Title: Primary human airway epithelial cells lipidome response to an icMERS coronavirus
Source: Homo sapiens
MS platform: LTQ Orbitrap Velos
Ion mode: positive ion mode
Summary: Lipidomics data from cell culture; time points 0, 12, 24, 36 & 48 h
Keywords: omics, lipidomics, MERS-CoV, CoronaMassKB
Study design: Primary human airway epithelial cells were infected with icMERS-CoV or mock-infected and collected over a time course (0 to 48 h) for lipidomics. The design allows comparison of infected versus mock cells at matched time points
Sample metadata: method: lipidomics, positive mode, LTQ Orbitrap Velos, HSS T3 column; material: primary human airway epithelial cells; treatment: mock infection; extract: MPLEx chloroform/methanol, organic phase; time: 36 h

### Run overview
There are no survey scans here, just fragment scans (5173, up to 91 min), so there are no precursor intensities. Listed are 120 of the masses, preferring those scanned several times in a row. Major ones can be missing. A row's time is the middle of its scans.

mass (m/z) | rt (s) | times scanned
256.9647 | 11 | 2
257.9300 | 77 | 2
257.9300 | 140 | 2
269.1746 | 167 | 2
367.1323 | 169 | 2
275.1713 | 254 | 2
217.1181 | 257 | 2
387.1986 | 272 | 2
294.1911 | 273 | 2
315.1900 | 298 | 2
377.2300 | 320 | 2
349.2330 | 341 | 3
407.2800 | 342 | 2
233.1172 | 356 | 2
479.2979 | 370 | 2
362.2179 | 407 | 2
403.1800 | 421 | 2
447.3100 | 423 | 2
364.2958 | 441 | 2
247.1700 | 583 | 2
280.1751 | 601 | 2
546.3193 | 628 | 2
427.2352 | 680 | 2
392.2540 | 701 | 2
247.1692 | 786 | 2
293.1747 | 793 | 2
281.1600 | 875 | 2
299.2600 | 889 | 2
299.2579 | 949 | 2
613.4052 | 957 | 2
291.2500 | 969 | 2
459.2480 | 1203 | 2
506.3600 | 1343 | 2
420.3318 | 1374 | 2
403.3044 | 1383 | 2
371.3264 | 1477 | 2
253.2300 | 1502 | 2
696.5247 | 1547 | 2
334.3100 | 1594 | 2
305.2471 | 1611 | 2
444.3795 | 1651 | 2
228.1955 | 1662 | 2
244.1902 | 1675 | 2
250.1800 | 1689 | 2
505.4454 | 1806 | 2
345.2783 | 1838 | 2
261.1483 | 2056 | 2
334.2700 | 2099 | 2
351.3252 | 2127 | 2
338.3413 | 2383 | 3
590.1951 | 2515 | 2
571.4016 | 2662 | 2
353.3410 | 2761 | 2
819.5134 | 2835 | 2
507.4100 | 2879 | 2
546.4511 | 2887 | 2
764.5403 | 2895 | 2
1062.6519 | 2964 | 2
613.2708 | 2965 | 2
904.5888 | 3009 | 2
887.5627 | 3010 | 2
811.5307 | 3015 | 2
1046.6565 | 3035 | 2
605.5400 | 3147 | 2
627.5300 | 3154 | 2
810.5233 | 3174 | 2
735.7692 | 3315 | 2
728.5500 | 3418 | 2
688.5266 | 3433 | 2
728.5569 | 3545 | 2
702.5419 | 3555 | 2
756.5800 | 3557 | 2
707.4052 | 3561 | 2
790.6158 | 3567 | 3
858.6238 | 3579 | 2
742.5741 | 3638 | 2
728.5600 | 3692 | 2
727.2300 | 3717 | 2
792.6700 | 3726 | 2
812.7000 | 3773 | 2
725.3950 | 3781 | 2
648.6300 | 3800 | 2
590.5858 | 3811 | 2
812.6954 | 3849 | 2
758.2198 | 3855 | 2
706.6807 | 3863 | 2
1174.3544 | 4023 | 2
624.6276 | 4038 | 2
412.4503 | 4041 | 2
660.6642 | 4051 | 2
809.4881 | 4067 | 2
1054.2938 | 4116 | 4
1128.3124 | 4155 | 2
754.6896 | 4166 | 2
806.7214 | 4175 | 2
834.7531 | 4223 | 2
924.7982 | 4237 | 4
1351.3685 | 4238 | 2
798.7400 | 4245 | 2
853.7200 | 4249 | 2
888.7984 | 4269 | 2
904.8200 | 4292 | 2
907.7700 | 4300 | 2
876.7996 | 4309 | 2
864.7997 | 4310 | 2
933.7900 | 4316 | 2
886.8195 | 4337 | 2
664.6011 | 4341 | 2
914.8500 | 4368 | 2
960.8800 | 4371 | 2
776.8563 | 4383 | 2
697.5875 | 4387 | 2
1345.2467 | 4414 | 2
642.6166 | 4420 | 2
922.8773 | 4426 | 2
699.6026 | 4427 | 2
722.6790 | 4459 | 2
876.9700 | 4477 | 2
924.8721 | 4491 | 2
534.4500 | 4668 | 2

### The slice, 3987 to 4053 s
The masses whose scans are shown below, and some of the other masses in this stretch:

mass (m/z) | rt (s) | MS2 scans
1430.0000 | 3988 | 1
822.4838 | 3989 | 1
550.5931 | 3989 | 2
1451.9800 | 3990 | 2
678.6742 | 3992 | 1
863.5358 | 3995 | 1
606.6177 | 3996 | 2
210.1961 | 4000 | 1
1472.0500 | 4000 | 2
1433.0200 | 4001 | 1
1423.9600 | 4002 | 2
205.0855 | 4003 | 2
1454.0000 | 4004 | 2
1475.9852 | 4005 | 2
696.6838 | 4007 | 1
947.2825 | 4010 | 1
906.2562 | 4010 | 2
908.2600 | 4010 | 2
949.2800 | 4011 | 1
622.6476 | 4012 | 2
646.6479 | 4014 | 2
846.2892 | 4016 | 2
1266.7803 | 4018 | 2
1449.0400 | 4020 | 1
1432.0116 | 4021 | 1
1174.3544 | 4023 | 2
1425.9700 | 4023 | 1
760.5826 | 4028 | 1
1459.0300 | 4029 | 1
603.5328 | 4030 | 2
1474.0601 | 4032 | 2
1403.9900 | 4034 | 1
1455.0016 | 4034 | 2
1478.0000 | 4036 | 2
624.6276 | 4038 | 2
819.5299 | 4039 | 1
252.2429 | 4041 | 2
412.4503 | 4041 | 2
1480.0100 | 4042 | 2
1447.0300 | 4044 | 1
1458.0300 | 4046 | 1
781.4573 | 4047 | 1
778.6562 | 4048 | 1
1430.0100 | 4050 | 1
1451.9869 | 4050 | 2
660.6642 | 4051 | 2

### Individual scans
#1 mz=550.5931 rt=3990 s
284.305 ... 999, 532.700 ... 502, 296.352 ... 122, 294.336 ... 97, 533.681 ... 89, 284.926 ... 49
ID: The ion is C37H76NO+. This scan alone may not settle the call.

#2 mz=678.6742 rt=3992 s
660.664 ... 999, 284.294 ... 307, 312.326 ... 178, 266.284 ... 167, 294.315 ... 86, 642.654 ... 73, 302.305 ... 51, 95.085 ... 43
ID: Assigned product ions: 660.664 C44H86NO2+, 284.294 C18H38NO+. C44H88NO3+; most likely C44H87NO3 as [M+H]+. No structure assigned. (p = 0.99)

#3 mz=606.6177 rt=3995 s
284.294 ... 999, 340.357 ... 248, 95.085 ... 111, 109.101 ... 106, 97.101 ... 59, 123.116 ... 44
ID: Peaks explained: 340.357 C22H46NO+, 284.294 C18H38NO+, 123.116 C9H15+, 109.101 C8H13+, 97.101 C7H13+, 95.085 C7H11+. C40H80NO2+; most likely C40H79NO2 as [M+H]+. No structure assigned. (p = 0.71).
Structure candidates for C40H79NO2 [M+H]+, most likely first: N-octadecanoyldocosanamide, CCCCCCCCCCCCCCCCCCCCCC(=O)NC(=O)CCCCCCCCCCCCCCCCC 0.14; N-[(E,2S,3R)-3-hydroxyoctadec-4-en-2-yl]docosanamide, CCCCCCCCCCCCCC=CC(O)C(C)NC(=O)CCCCCCCCCCCCCCCCCCCCC 0.06; CCCCCCCCCCCCCC=CCC(CO)NC(=O)CCCCCCCCCCCCCCCCCCCCC (in silico) 0.03; none of these 0.77

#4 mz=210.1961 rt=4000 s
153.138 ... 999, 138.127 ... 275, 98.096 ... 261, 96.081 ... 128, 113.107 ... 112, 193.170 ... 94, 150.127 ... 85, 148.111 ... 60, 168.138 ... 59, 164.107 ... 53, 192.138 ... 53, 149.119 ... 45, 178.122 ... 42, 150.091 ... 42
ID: Assigned product ions: 153.138 C9H17N2+, 138.127 C9H16N+, 98.096 C6H12N+, 96.081 C6H10N+. C12H24N3+; most likely C12H23N3 as [M+H]+. No structure assigned. (p = 0.85)

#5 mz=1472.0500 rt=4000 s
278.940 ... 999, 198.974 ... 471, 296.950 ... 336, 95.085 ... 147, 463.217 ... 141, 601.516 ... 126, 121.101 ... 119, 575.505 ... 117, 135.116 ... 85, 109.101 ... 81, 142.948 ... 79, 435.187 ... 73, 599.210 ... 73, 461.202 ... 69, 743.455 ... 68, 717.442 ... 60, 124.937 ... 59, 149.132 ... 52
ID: Small ions: 149.132 C11H17+, 135.116 C10H15+, 121.101 C9H13+, 109.101 C8H13+, 95.085 C7H11+. Formula: undetermined. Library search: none.

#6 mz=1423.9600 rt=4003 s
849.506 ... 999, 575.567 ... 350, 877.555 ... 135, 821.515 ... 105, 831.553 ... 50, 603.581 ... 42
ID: Tentative composition C77H142NaO17P2+. This scan alone may not settle the call. Much of the strong signal is not assigned to this ion.

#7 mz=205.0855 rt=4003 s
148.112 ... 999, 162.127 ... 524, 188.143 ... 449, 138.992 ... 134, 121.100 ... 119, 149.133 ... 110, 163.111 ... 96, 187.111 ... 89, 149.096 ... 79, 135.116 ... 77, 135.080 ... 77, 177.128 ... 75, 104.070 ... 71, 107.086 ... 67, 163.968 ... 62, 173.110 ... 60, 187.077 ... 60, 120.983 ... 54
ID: Tentative composition C12H13O3+. This scan alone may not settle the call.

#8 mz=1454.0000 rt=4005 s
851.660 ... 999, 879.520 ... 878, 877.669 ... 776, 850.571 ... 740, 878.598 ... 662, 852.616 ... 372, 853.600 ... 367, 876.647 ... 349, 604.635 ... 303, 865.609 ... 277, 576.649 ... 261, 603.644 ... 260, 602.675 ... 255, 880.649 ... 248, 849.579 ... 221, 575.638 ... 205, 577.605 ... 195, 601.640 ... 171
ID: Tentative composition C81H147O17P2+. Another ion of the same compound would help confirm this. Much of the strong signal is not assigned to this ion.

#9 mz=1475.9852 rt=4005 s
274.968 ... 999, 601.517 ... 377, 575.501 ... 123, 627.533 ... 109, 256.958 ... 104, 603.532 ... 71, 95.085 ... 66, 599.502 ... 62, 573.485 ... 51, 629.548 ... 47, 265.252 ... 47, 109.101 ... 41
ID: Fragments: 274.968 C3H10NaO9P2+, 265.252 C18H33O+, 256.958 C3H8NaO8P2+, 95.085 C7H11+. Tentative composition C81H146NaO17P2+. (p = 0.71) Likely class: Glycerophospholipids.

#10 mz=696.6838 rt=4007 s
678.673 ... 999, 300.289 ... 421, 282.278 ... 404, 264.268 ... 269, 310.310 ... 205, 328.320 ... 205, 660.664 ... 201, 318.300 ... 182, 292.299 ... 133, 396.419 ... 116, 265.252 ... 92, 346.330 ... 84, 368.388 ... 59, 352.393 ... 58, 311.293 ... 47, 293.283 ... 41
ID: Neutral losses: H2O to 678.673, 2 H2O to 660.664. Assigned product ions: 678.673 C44H88NO3+, 300.289 C18H38NO2+. A weak lead: Cer 44:0;O3, C44H89NO4, [M+H]+. (p = 0.65)

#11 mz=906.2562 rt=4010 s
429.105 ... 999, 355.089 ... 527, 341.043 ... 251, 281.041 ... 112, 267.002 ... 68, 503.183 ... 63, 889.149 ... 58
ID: Likely siloxane background ion. This scan alone may not settle the call. (p = 0.93)

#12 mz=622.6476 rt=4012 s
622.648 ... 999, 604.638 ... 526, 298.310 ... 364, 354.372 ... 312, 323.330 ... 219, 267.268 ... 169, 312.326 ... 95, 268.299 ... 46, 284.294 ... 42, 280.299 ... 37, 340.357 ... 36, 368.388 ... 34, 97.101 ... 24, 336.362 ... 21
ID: Assigned ions: 604.638 C41H82NO+, 298.310 C19H40NO+. C41H84NO2+; most likely C41H83NO2 as [M+H]+. No structure assigned. (p = 0.88)

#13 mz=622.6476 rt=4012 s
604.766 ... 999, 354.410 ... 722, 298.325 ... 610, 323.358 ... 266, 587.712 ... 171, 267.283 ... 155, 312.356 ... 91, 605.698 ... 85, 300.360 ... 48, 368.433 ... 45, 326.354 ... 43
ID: The ion is C41H84NO2+. This scan alone may not settle the call.

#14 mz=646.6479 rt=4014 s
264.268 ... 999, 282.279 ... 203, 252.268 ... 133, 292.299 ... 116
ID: Fragments: 282.279 C18H36NO+, 264.268 C18H34N+. The fragments point to ceramide: Cer 18:1;O2/25:0, C43H85NO3, [M+H-H2O]+.

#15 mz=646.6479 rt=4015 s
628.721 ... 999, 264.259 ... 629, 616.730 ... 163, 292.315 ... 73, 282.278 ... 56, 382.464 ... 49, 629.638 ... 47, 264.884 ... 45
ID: The ion is C43H84NO2+. This scan alone may not settle the call. Much of the strong signal is not assigned to this ion.

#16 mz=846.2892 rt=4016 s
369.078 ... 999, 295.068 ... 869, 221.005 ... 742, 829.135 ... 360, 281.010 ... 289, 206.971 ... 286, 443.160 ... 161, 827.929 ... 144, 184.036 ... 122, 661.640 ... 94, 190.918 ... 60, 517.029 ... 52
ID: Likely siloxane background ion. This scan alone may not settle the call. (p = 0.93)

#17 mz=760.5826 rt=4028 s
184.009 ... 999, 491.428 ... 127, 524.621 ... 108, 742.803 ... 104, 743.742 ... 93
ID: The ion is C42H83NO8P+. This scan alone may not settle the call.

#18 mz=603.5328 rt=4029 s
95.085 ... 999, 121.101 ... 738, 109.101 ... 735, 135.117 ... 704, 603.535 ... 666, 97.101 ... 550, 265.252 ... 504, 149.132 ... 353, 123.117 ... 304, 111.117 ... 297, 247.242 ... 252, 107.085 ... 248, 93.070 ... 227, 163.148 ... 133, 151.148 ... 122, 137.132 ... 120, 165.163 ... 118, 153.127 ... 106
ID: Fragments: 265.252 C18H33O+, 135.117 C10H15+, 121.101 C9H13+, 109.101 C8H13+, 97.101 C7H13+, 95.085 C7H11+. The ion is C39H71O4+. (p = 1.00) Likely class: Glycerolipids.

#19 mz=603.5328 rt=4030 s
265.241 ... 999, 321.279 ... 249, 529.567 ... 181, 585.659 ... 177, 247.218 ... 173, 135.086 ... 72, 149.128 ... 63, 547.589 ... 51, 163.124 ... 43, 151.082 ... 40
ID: Tentative composition C39H71O4+.

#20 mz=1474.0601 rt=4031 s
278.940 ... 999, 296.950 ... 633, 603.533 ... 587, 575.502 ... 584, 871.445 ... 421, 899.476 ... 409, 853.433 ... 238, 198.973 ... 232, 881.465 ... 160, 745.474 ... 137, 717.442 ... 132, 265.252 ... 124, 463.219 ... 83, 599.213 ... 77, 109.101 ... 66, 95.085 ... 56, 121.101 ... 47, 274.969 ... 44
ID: Small ions: 109.101 C8H13+, 95.085 C7H11+. Formula: undetermined. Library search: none.

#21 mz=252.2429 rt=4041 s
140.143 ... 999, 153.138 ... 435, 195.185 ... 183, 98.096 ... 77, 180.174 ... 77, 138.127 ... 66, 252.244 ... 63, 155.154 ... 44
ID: Assigned product ions: 195.185 C12H23N2+, 153.138 C9H17N2+, 140.143 C9H18N+. C15H30N3+; most likely C15H29N3 as [M+H]+. No structure assigned. (p = 0.98)

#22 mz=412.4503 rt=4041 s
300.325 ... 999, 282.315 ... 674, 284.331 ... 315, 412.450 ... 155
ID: C27H58NO+; most likely C27H58NO as [M]+. No structure assigned. (p = 0.92)

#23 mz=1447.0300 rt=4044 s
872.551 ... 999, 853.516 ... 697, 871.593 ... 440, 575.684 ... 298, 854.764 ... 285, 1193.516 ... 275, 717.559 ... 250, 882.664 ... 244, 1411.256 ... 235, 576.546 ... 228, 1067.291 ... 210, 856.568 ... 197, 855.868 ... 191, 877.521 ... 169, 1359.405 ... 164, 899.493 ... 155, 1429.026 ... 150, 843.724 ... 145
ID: Tentative composition C79H150NO17P2+. Another ion of the same compound would help confirm this. Much of the strong signal is not assigned to this ion.

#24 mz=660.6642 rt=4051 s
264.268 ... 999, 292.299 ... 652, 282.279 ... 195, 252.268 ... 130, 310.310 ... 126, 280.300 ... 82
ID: Peaks explained: 292.299 C20H38N+, 282.279 C18H36NO+, 264.268 C18H34N+. Lipid: Cer 44:1;O2 (C44H87NO3, [M+H-H2O]+).

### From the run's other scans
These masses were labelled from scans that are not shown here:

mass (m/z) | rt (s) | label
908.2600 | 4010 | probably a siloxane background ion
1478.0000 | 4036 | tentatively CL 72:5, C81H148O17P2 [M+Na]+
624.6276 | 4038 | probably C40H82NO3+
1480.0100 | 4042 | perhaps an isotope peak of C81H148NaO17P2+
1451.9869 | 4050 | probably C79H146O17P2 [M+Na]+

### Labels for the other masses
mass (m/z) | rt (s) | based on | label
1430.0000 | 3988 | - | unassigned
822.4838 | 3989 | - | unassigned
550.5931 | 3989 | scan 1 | probably C37H76NO+
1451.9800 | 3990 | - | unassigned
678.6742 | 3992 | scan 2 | probably C44H87NO3 [M+H]+
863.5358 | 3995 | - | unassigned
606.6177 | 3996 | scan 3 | probably C40H79NO2 [M+H]+
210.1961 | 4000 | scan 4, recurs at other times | probably C12H23N3 [M+H]+ (perhaps background, or a peak's tail)
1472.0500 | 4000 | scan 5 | unassigned
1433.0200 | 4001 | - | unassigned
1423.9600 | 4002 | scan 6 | tentatively C77H142NaO17P2+ (the spectrum may be mixed)
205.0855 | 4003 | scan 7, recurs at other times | tentatively C12H13O3+ (perhaps background, or a peak's tail)
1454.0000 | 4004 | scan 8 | tentatively C81H147O17P2+ (the spectrum may be mixed)
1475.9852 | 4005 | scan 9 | tentatively C81H146NaO17P2+
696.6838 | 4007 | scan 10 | tentatively Cer 44:0;O3, C44H89NO4 [M+H]+
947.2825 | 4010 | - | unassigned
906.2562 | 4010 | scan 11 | probably a siloxane background ion
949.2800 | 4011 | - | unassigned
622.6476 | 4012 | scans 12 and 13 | probably C41H83NO2 [M+H]+
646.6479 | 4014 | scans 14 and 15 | Cer 18:1;O2/25:0, C43H85NO3 [M+H-H2O]+
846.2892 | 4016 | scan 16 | probably a siloxane background ion
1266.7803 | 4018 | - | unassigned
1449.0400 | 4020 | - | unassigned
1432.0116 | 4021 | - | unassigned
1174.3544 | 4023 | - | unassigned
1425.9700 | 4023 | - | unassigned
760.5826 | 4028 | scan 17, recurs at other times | probably C42H83NO8P+ (perhaps background, or a peak's tail)
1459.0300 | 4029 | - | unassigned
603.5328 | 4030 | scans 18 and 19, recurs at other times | C39H71O4+ (perhaps background, or a peak's tail)
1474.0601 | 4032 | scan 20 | unassigned
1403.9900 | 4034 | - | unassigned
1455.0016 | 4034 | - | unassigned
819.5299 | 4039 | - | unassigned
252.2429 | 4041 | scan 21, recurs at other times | probably C15H29N3 [M+H]+ (perhaps background, or a peak's tail)
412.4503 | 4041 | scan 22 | probably C27H58NO [M]+
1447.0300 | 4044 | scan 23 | tentatively C79H150NO17P2+ (the spectrum may be mixed)
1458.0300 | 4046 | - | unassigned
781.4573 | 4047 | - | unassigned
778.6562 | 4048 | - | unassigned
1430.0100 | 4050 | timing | probably [M+H]+ of the molecule that gives 1451.9869 (C79H146O17P2)
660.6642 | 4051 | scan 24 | Cer 44:1;O2, C44H87NO3 [M+H-H2O]+

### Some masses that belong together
- At 4050 s, 2 masses probably come from one molecule, C79H146O17P2: 1451.9869 [M+Na]+ and 1430.0100 [M+H]+.